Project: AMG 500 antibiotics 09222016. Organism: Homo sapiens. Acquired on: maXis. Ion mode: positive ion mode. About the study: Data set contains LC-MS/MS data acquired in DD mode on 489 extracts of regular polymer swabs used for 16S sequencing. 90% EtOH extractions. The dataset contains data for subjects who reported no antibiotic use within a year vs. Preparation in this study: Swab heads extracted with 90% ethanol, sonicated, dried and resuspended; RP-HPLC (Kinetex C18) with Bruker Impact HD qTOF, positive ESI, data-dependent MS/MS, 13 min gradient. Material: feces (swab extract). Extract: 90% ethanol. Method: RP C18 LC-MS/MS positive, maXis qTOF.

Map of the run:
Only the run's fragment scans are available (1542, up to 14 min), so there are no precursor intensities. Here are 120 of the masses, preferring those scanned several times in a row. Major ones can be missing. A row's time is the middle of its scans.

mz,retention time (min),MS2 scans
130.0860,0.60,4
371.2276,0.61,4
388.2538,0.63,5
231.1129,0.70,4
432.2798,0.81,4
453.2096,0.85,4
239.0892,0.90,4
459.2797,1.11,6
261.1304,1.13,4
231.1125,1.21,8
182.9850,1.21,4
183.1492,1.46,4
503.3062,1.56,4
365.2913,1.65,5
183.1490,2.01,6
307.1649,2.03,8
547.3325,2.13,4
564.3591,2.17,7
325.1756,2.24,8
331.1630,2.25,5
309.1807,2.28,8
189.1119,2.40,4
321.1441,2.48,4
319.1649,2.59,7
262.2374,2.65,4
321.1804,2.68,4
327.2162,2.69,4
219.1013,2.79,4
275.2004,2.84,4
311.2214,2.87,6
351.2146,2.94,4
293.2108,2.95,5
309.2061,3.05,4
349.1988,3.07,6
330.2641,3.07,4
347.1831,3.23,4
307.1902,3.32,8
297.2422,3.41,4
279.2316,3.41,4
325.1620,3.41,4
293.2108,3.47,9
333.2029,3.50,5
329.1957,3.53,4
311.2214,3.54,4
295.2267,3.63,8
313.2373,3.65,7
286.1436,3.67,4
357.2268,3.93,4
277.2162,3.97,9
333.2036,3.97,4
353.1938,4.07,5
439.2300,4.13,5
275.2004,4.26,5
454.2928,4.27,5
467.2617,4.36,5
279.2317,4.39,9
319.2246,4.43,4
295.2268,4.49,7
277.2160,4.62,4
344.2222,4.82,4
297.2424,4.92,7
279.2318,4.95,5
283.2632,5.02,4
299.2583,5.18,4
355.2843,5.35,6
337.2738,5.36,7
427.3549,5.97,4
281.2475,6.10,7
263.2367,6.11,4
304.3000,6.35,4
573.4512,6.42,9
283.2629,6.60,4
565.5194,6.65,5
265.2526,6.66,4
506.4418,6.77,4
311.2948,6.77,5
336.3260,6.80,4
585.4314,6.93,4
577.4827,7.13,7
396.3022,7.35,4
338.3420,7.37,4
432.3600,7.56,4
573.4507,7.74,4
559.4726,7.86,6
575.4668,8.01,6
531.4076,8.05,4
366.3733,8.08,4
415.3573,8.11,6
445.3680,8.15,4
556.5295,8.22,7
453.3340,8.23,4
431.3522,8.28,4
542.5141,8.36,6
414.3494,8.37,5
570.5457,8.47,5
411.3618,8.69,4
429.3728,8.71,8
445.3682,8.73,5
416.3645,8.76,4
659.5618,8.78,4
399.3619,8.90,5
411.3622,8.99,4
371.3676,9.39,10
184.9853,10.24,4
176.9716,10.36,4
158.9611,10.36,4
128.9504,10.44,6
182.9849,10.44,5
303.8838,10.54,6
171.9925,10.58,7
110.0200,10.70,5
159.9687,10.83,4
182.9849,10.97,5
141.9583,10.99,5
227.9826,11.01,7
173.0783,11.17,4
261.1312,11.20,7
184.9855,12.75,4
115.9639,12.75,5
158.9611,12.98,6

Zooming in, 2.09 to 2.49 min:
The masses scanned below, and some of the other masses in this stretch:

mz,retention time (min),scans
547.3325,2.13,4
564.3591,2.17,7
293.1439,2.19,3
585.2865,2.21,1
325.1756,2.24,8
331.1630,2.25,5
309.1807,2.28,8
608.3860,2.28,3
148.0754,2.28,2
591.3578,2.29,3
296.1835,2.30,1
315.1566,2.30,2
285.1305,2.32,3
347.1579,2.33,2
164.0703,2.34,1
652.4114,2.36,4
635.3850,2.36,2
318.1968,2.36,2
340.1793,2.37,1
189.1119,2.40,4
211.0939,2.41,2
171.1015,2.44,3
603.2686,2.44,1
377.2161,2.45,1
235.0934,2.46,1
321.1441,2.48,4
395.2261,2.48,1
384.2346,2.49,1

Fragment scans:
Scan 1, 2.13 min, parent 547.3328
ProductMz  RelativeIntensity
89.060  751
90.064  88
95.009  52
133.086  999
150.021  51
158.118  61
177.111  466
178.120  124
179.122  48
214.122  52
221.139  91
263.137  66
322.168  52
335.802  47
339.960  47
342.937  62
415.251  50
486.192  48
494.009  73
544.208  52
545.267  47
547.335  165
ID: [M+H]+ of C24H50O13, probably dodecaethylene glycol, OCCOCCOCCOCCOCCOCCOCCOCCOCCOCCOCCOCCO. Estimated probability 0.82.
Structure candidates for C24H50O13 [M+H]+, most likely first:
  82% dodecaethylene glycol, OCCOCCOCCOCCOCCOCCOCCOCCOCCOCCOCCOCCO
  5% OCCOCCOCCOCCOCCOCCCCOCCOCCOCCOCCOCCOO
  13% none of these
Fragment ions:
  547.335 C24H51O13+ precursor
  415.251 C18H39O10+
  221.139 C10H21O5+
  177.111 C8H17O4+
  133.086 C6H13O3+
  89.060 C4H9O2+

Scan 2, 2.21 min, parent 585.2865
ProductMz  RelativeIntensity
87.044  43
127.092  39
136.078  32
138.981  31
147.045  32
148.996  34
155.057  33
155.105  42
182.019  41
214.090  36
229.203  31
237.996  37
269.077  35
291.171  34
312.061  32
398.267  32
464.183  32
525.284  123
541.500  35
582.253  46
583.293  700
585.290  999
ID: Elutes with scan 1, and together they fit one molecule, C24H50O13, as [M+H]+ there and [M+K]+ here. The ion is then C24H50KO13+.

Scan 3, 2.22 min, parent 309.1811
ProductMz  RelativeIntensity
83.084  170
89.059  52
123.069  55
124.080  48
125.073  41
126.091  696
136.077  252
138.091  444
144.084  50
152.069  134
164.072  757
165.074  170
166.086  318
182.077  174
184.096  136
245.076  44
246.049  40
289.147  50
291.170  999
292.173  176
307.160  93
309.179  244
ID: Likely formula C16H24N2O4 ([M+H]+, ion C16H25N2O4+). A better scan would help confirm this. Estimated probability 0.74.
Fragment ions:
  309.179 C16H25N2O4+ precursor
  291.170 C16H23N2O3+ (loss of H2O)
  184.096 C9H14NO3+
  166.086 C9H12NO2+
  138.091 C8H12NO+
  126.091 C7H12NO+
  83.084 C6H11+

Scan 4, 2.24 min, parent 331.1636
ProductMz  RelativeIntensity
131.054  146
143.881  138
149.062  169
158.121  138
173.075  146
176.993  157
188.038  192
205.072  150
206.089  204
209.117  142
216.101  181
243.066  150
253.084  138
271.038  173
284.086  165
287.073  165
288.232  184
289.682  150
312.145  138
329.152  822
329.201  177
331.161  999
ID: Elutes with scan 3, and the two masses fit one molecule, C16H24N2O4, as [M+H]+ there and [M+Na]+ here. The ion is then C16H24N2NaO4+.

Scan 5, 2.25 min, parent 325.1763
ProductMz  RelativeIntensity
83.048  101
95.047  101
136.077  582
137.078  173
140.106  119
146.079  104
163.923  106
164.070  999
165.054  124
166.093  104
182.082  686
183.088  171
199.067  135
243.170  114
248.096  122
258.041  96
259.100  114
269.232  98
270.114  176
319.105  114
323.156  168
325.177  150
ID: Best ion formula, uncertain: C16H25N2O5+. This spectrum alone may not be enough to confirm it. Estimated probability 0.68.
Fragment ions:
  325.177 C16H25N2O5+ precursor
  243.170 C12H23N2O3+ (loss of C4H2O2)
  183.088 C9H13NO3+•
  182.082 C9H12NO3+
  165.054 C9H9O3+
  164.070 C9H10NO2+
  140.106 C8H14NO+
  83.048 C5H7O+

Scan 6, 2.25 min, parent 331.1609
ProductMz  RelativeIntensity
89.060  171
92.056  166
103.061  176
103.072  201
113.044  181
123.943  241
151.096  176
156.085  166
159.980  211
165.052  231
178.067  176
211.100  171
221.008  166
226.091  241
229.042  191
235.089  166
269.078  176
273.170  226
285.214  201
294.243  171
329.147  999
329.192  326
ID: Elutes with scan 3, and the two masses fit one molecule, C16H24N2O4, as [M+H]+ there and [M+Na]+ here. Going by this scan only: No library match. No confident formula. Precursor loses C6H12O6 to 151.096. Low-mass fragments fit 151.096 C6H15O4+.

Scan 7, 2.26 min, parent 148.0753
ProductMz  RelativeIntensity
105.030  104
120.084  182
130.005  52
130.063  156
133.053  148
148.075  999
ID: Ion formula C9H10NO+; adduct and structure open. A better scan would help confirm this.

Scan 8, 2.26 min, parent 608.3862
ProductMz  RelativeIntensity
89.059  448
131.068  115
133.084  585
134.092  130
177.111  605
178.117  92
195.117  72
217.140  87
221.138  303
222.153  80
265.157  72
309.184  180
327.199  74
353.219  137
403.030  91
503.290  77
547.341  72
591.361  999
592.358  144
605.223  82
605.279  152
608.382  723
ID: Ion formula C26H58NO14+; adduct and structure open.

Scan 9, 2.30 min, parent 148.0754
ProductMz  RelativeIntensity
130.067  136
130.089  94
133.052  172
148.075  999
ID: Likely formula C9H9NO ([M+H]+, ion C9H10NO+).

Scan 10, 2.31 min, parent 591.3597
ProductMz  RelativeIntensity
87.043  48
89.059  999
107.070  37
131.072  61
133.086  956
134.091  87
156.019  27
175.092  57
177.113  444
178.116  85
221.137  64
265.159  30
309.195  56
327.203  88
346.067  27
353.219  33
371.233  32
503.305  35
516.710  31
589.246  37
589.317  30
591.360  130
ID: [M+H]+ of C26H54O14, probably HO-PEG13-OH, OCCOCCOCCOCCOCCOCCOCCOCCOCCOCCOCCOCCOCCO. A better scan would help confirm this. Estimated probability 0.78.
Structure candidates for C26H54O14 [M+H]+, most likely first:
  78% HO-PEG13-OH, OCCOCCOCCOCCOCCOCCOCCOCCOCCOCCOCCOCCOCCO
  22% none of these
Fragment ions:
  591.360 C26H55O14+ precursor
  133.086 C6H13O3+
  89.059 C4H9O2+
  87.043 C4H7O2+

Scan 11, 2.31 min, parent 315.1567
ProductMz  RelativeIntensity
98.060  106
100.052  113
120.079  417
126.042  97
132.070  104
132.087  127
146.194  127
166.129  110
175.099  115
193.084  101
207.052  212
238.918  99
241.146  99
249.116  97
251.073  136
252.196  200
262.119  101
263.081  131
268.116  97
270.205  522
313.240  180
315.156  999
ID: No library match. No confident formula. Low-mass fragments fit 98.060 C5H8NO+.

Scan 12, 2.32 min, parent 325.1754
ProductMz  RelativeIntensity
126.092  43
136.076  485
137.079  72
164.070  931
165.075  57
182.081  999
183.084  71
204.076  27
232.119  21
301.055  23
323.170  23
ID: Best ion formula, uncertain: C16H25N2O5+. This ion alone may not settle the call. Estimated probability 0.75.
Fragment ions:
  182.081 C9H12NO3+
  164.070 C9H10NO2+
  136.076 C8H10NO+

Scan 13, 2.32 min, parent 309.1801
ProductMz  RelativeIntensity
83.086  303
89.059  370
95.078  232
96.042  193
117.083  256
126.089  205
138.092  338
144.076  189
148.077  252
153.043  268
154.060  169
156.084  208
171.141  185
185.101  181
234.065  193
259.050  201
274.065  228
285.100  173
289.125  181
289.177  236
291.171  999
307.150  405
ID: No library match. No confident formula. Low-mass fragments fit 144.076 C5H10N3O2+, 83.086 C6H11+.

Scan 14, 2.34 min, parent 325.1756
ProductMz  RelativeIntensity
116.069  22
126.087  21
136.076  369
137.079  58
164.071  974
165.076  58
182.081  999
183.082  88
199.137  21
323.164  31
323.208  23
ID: Best ion formula, uncertain: C16H25N2O5+. This ion alone may not settle the call. Estimated probability 0.73.
Fragment ions:
  182.081 C9H12NO3+
  164.071 C9H10NO2+
  136.076 C8H10NO+

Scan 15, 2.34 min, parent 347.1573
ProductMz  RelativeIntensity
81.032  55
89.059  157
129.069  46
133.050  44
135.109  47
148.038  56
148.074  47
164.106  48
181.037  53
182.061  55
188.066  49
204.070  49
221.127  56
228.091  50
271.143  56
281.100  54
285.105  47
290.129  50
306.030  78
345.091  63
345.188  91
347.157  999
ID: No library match. No confident formula. Low-mass fragments fit 133.050 C6H5N4+, 129.069 C10H9+, 89.059 C4H9O2+. Often a marker: 89.059 (polyethylene glycol unit); isomers are possible.

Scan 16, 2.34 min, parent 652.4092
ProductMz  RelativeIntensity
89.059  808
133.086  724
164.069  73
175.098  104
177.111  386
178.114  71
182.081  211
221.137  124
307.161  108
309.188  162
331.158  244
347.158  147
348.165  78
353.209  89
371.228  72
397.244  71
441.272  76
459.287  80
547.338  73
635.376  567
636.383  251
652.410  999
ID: Ion formula C28H62NO15+; adduct and structure open. Estimated probability 1.00.
Fragment ions:
  652.410 C28H62NO15+ precursor
  371.228 C16H35O9+
  353.209 C23H29O3+
  348.165 C15H26NO8+
  331.158 C12H27O10+
  221.137 C10H21O5+
  182.081 C9H12NO3+
  175.098 C11H13NO+•
  164.069 C9H10NO2+
  133.086 C6H13O3+
  89.059 C4H9O2+

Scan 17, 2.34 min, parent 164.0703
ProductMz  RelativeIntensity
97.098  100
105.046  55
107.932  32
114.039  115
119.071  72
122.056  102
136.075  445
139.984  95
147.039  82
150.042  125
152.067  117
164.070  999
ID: Ion formula C9H10NO2+; adduct and structure open.

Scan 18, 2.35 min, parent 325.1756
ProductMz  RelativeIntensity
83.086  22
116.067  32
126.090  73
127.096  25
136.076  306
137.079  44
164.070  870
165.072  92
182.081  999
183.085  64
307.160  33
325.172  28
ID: Best ion formula, uncertain: C16H25N2O5+. This ion alone may not settle the call. Estimated probability 0.66.
Fragment ions:
  325.172 C16H25N2O5+ precursor
  182.081 C9H12NO3+
  164.070 C9H10NO2+
  136.076 C8H10NO+
  126.090 C7H12NO+

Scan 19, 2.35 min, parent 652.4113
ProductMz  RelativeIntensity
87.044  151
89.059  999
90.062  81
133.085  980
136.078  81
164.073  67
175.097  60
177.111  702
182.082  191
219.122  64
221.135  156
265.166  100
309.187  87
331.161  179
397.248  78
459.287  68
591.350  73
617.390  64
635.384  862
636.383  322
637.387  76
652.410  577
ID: [M+NH4]+ of C28H58O15, probably HO-PEG14-OH, OCCOCCOCCOCCOCCOCCOCCOCCOCCOCCOCCOCCOCCOCCO. A better scan would help confirm this. Estimated probability 0.76.
Structure candidates for C28H58O15 [M+NH4]+, most likely first:
  76% HO-PEG14-OH, OCCOCCOCCOCCOCCOCCOCCOCCOCCOCCOCCOCCOCCOCCO
  24% none of these
Fragment ions:
  652.410 C28H62NO15+ precursor
  635.384 C28H59O15+ (loss of NH3)
  331.161 C15H25NO7+•
  265.166 C15H23NO3+•
  219.122 C10H19O5+
  175.097 C8H15O4+
  133.085 C6H13O3+
  89.059 C4H9O2+
  87.044 C4H7O2+

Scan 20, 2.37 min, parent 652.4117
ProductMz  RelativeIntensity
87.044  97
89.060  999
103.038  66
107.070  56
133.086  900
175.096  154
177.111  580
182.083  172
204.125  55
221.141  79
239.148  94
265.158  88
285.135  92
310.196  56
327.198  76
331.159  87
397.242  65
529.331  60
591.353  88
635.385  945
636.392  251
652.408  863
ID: [M+NH4]+ of C28H58O15, probably HO-PEG14-OH, OCCOCCOCCOCCOCCOCCOCCOCCOCCOCCOCCOCCOCCOCCO. Estimated probability 0.82.
Structure candidates for C28H58O15 [M+NH4]+, most likely first:
  82% HO-PEG14-OH, OCCOCCOCCOCCOCCOCCOCCOCCOCCOCCOCCOCCOCCOCCO
  18% none of these
Fragment ions:
  652.408 C28H62NO15+ precursor
  635.385 C28H59O15+ (loss of NH3)
  331.159 C12H27O10+
  265.158 C19H21O+
  239.148 C10H23O6+
  175.096 C8H15O4+
  133.086 C6H13O3+
  107.070 C4H11O3+
  103.038 C4H7O3+
  89.060 C4H9O2+
  87.044 C4H7O2+

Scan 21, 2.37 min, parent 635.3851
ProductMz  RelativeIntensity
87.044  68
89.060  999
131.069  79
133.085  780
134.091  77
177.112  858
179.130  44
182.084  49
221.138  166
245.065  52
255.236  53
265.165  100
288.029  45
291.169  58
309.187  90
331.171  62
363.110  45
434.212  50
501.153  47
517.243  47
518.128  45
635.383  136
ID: Comes out with scan 19, and the two masses fit one molecule, C28H58O15, as [M+NH4]+ there and [M+H]+ here. [M+H]+ of C28H58O15; best candidate, uncertain: HO-PEG14-OH, OCCOCCOCCOCCOCCOCCOCCOCCOCCOCCOCCOCCOCCOCCO. Estimated probability 0.64. Likely class: Organooxygen compounds.
Structure candidates for C28H58O15 [M+H]+, most likely first:
  64% HO-PEG14-OH, OCCOCCOCCOCCOCCOCCOCCOCCOCCOCCOCCOCCOCCOCCO
  36% none of these
Fragment ions:
  635.383 C28H59O15+ precursor
  265.165 C12H25O6+
  245.065 C10H13O7+
  221.138 C10H21O5+
  177.112 C8H17O4+
  133.085 C6H13O3+
  131.069 C6H11O3+
  89.060 C4H9O2+
  87.044 C4H7O2+

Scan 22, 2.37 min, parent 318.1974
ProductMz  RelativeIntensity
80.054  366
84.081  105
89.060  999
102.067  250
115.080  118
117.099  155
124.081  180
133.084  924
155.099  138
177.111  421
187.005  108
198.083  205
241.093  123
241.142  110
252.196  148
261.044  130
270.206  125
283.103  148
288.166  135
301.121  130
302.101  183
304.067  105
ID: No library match. No confident formula. Low-mass fragments fit 89.060 C4H9O2+, 84.081 C5H10N+. Often a marker: 89.060 (polyethylene glycol unit); isomers are possible.

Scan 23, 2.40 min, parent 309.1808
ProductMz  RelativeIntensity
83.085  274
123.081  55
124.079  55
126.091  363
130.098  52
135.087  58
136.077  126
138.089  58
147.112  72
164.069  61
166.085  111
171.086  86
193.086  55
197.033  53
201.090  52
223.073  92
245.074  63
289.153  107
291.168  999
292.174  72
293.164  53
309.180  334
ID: Likely formula C16H24N2O4 ([M+H]+, ion C16H25N2O4+). Estimated probability 0.81.
Fragment ions:
  309.180 C16H25N2O4+ precursor
  291.168 C16H23N2O3+ (loss of H2O)
  201.090 C13H13O2+
  193.086 C11H13O3+
  166.085 C9H12NO2+
  147.112 C6H15N2O2+
  126.091 C7H12NO+
  123.081 C8H11O+
  83.085 C6H11+

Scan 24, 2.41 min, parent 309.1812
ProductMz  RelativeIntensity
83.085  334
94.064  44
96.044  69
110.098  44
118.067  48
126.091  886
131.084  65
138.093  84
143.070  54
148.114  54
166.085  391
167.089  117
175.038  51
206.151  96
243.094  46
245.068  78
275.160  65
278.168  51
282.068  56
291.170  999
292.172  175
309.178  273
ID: Likely formula C16H24N2O4 ([M+H]+, ion C16H25N2O4+). A better scan would help confirm this. Estimated probability 0.75.
Fragment ions:
  309.178 C16H25N2O4+ precursor
  291.170 C16H23N2O3+ (loss of H2O)
  166.085 C9H12NO2+
  143.070 C7H11O3+
  126.091 C7H12NO+
  96.044 C5H6NO+
  94.064 C6H8N+
  83.085 C6H11+

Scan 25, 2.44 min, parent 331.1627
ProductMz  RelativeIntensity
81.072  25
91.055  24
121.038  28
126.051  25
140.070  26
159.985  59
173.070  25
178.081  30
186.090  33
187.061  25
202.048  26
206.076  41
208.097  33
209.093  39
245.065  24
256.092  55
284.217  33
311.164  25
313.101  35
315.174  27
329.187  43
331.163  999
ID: This mass peaks at the same time as that of scan 3, and together they fit one molecule, C16H24N2O4, as [M+H]+ there and [M+Na]+ here. That would make the ion C16H24N2NaO4+.

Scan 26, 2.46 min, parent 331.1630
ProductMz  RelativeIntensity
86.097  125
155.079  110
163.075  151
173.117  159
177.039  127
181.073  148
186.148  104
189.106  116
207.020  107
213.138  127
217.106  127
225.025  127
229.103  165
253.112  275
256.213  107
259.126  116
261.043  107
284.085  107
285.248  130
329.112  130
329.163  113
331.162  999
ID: This mass peaks at the same time as that of scan 3, and together they fit one molecule, C16H24N2O4, as [M+H]+ there and [M+Na]+ here. That would make the ion C16H24N2NaO4+.

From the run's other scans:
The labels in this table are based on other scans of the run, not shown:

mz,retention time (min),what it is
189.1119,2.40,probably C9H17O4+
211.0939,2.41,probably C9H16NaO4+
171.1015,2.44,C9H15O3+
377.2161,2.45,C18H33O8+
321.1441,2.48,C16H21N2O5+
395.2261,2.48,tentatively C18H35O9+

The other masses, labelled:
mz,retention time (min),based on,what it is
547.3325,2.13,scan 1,"likely dodecaethylene glycol, C24H50O13 [M+H]+, usually a lab contaminant"
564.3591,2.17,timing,"probably [M+NH4]+ of the molecule that gives 547.3325 (likely dodecaethylene glycol), usually a lab contaminant"
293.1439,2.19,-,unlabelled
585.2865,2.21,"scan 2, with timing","probably [M+K]+ of the molecule that gives 547.3325 (likely dodecaethylene glycol), usually a lab contaminant"
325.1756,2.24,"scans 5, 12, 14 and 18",tentatively C16H25N2O5+
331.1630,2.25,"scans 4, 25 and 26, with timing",probably [M+Na]+ of the molecule that gives 309.1807 (C16H24N2O4)
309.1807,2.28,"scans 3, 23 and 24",probably C16H24N2O4 [M+H]+
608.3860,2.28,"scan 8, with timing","probably [M+NH4]+ of the molecule that gives 591.3578 (likely HO-PEG13-OH), usually a lab contaminant"
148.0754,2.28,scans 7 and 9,probably C9H9NO [M+H]+
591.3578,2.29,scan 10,"likely HO-PEG13-OH, C26H54O14 [M+H]+, usually a lab contaminant"
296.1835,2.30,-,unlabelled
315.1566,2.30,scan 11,unlabelled
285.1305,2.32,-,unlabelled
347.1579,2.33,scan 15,unlabelled
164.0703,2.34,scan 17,probably C9H10NO2+
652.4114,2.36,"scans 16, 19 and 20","likely HO-PEG14-OH, C28H58O15 [M+NH4]+, usually a lab contaminant"
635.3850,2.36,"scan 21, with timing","probably [M+H]+ of the molecule that gives 652.4114 (likely HO-PEG14-OH), usually a lab contaminant"
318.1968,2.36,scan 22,unlabelled
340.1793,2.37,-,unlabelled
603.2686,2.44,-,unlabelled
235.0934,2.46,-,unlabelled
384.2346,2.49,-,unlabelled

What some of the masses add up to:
- At 2.13 min, 3 masses probably come from one molecule, likely dodecaethylene glycol (C24H50O13), usually a lab contaminant: 547.3325 [M+H]+, 564.3591 [M+NH4]+ and 585.2865 [M+K]+.
- At 2.28 min, 2 masses probably come from one molecule, C16H24N2O4: 309.1807 [M+H]+ and 331.1630 [M+Na]+.
- At 2.29 min, 2 masses probably come from one molecule, likely HO-PEG13-OH (C26H54O14), usually a lab contaminant: 591.3578 [M+H]+ and 608.3860 [M+NH4]+.
- At 2.36 min, 2 masses probably come from one molecule, likely HO-PEG14-OH (C28H58O15), usually a lab contaminant: 652.4114 [M+NH4]+ and 635.3850 [M+H]+.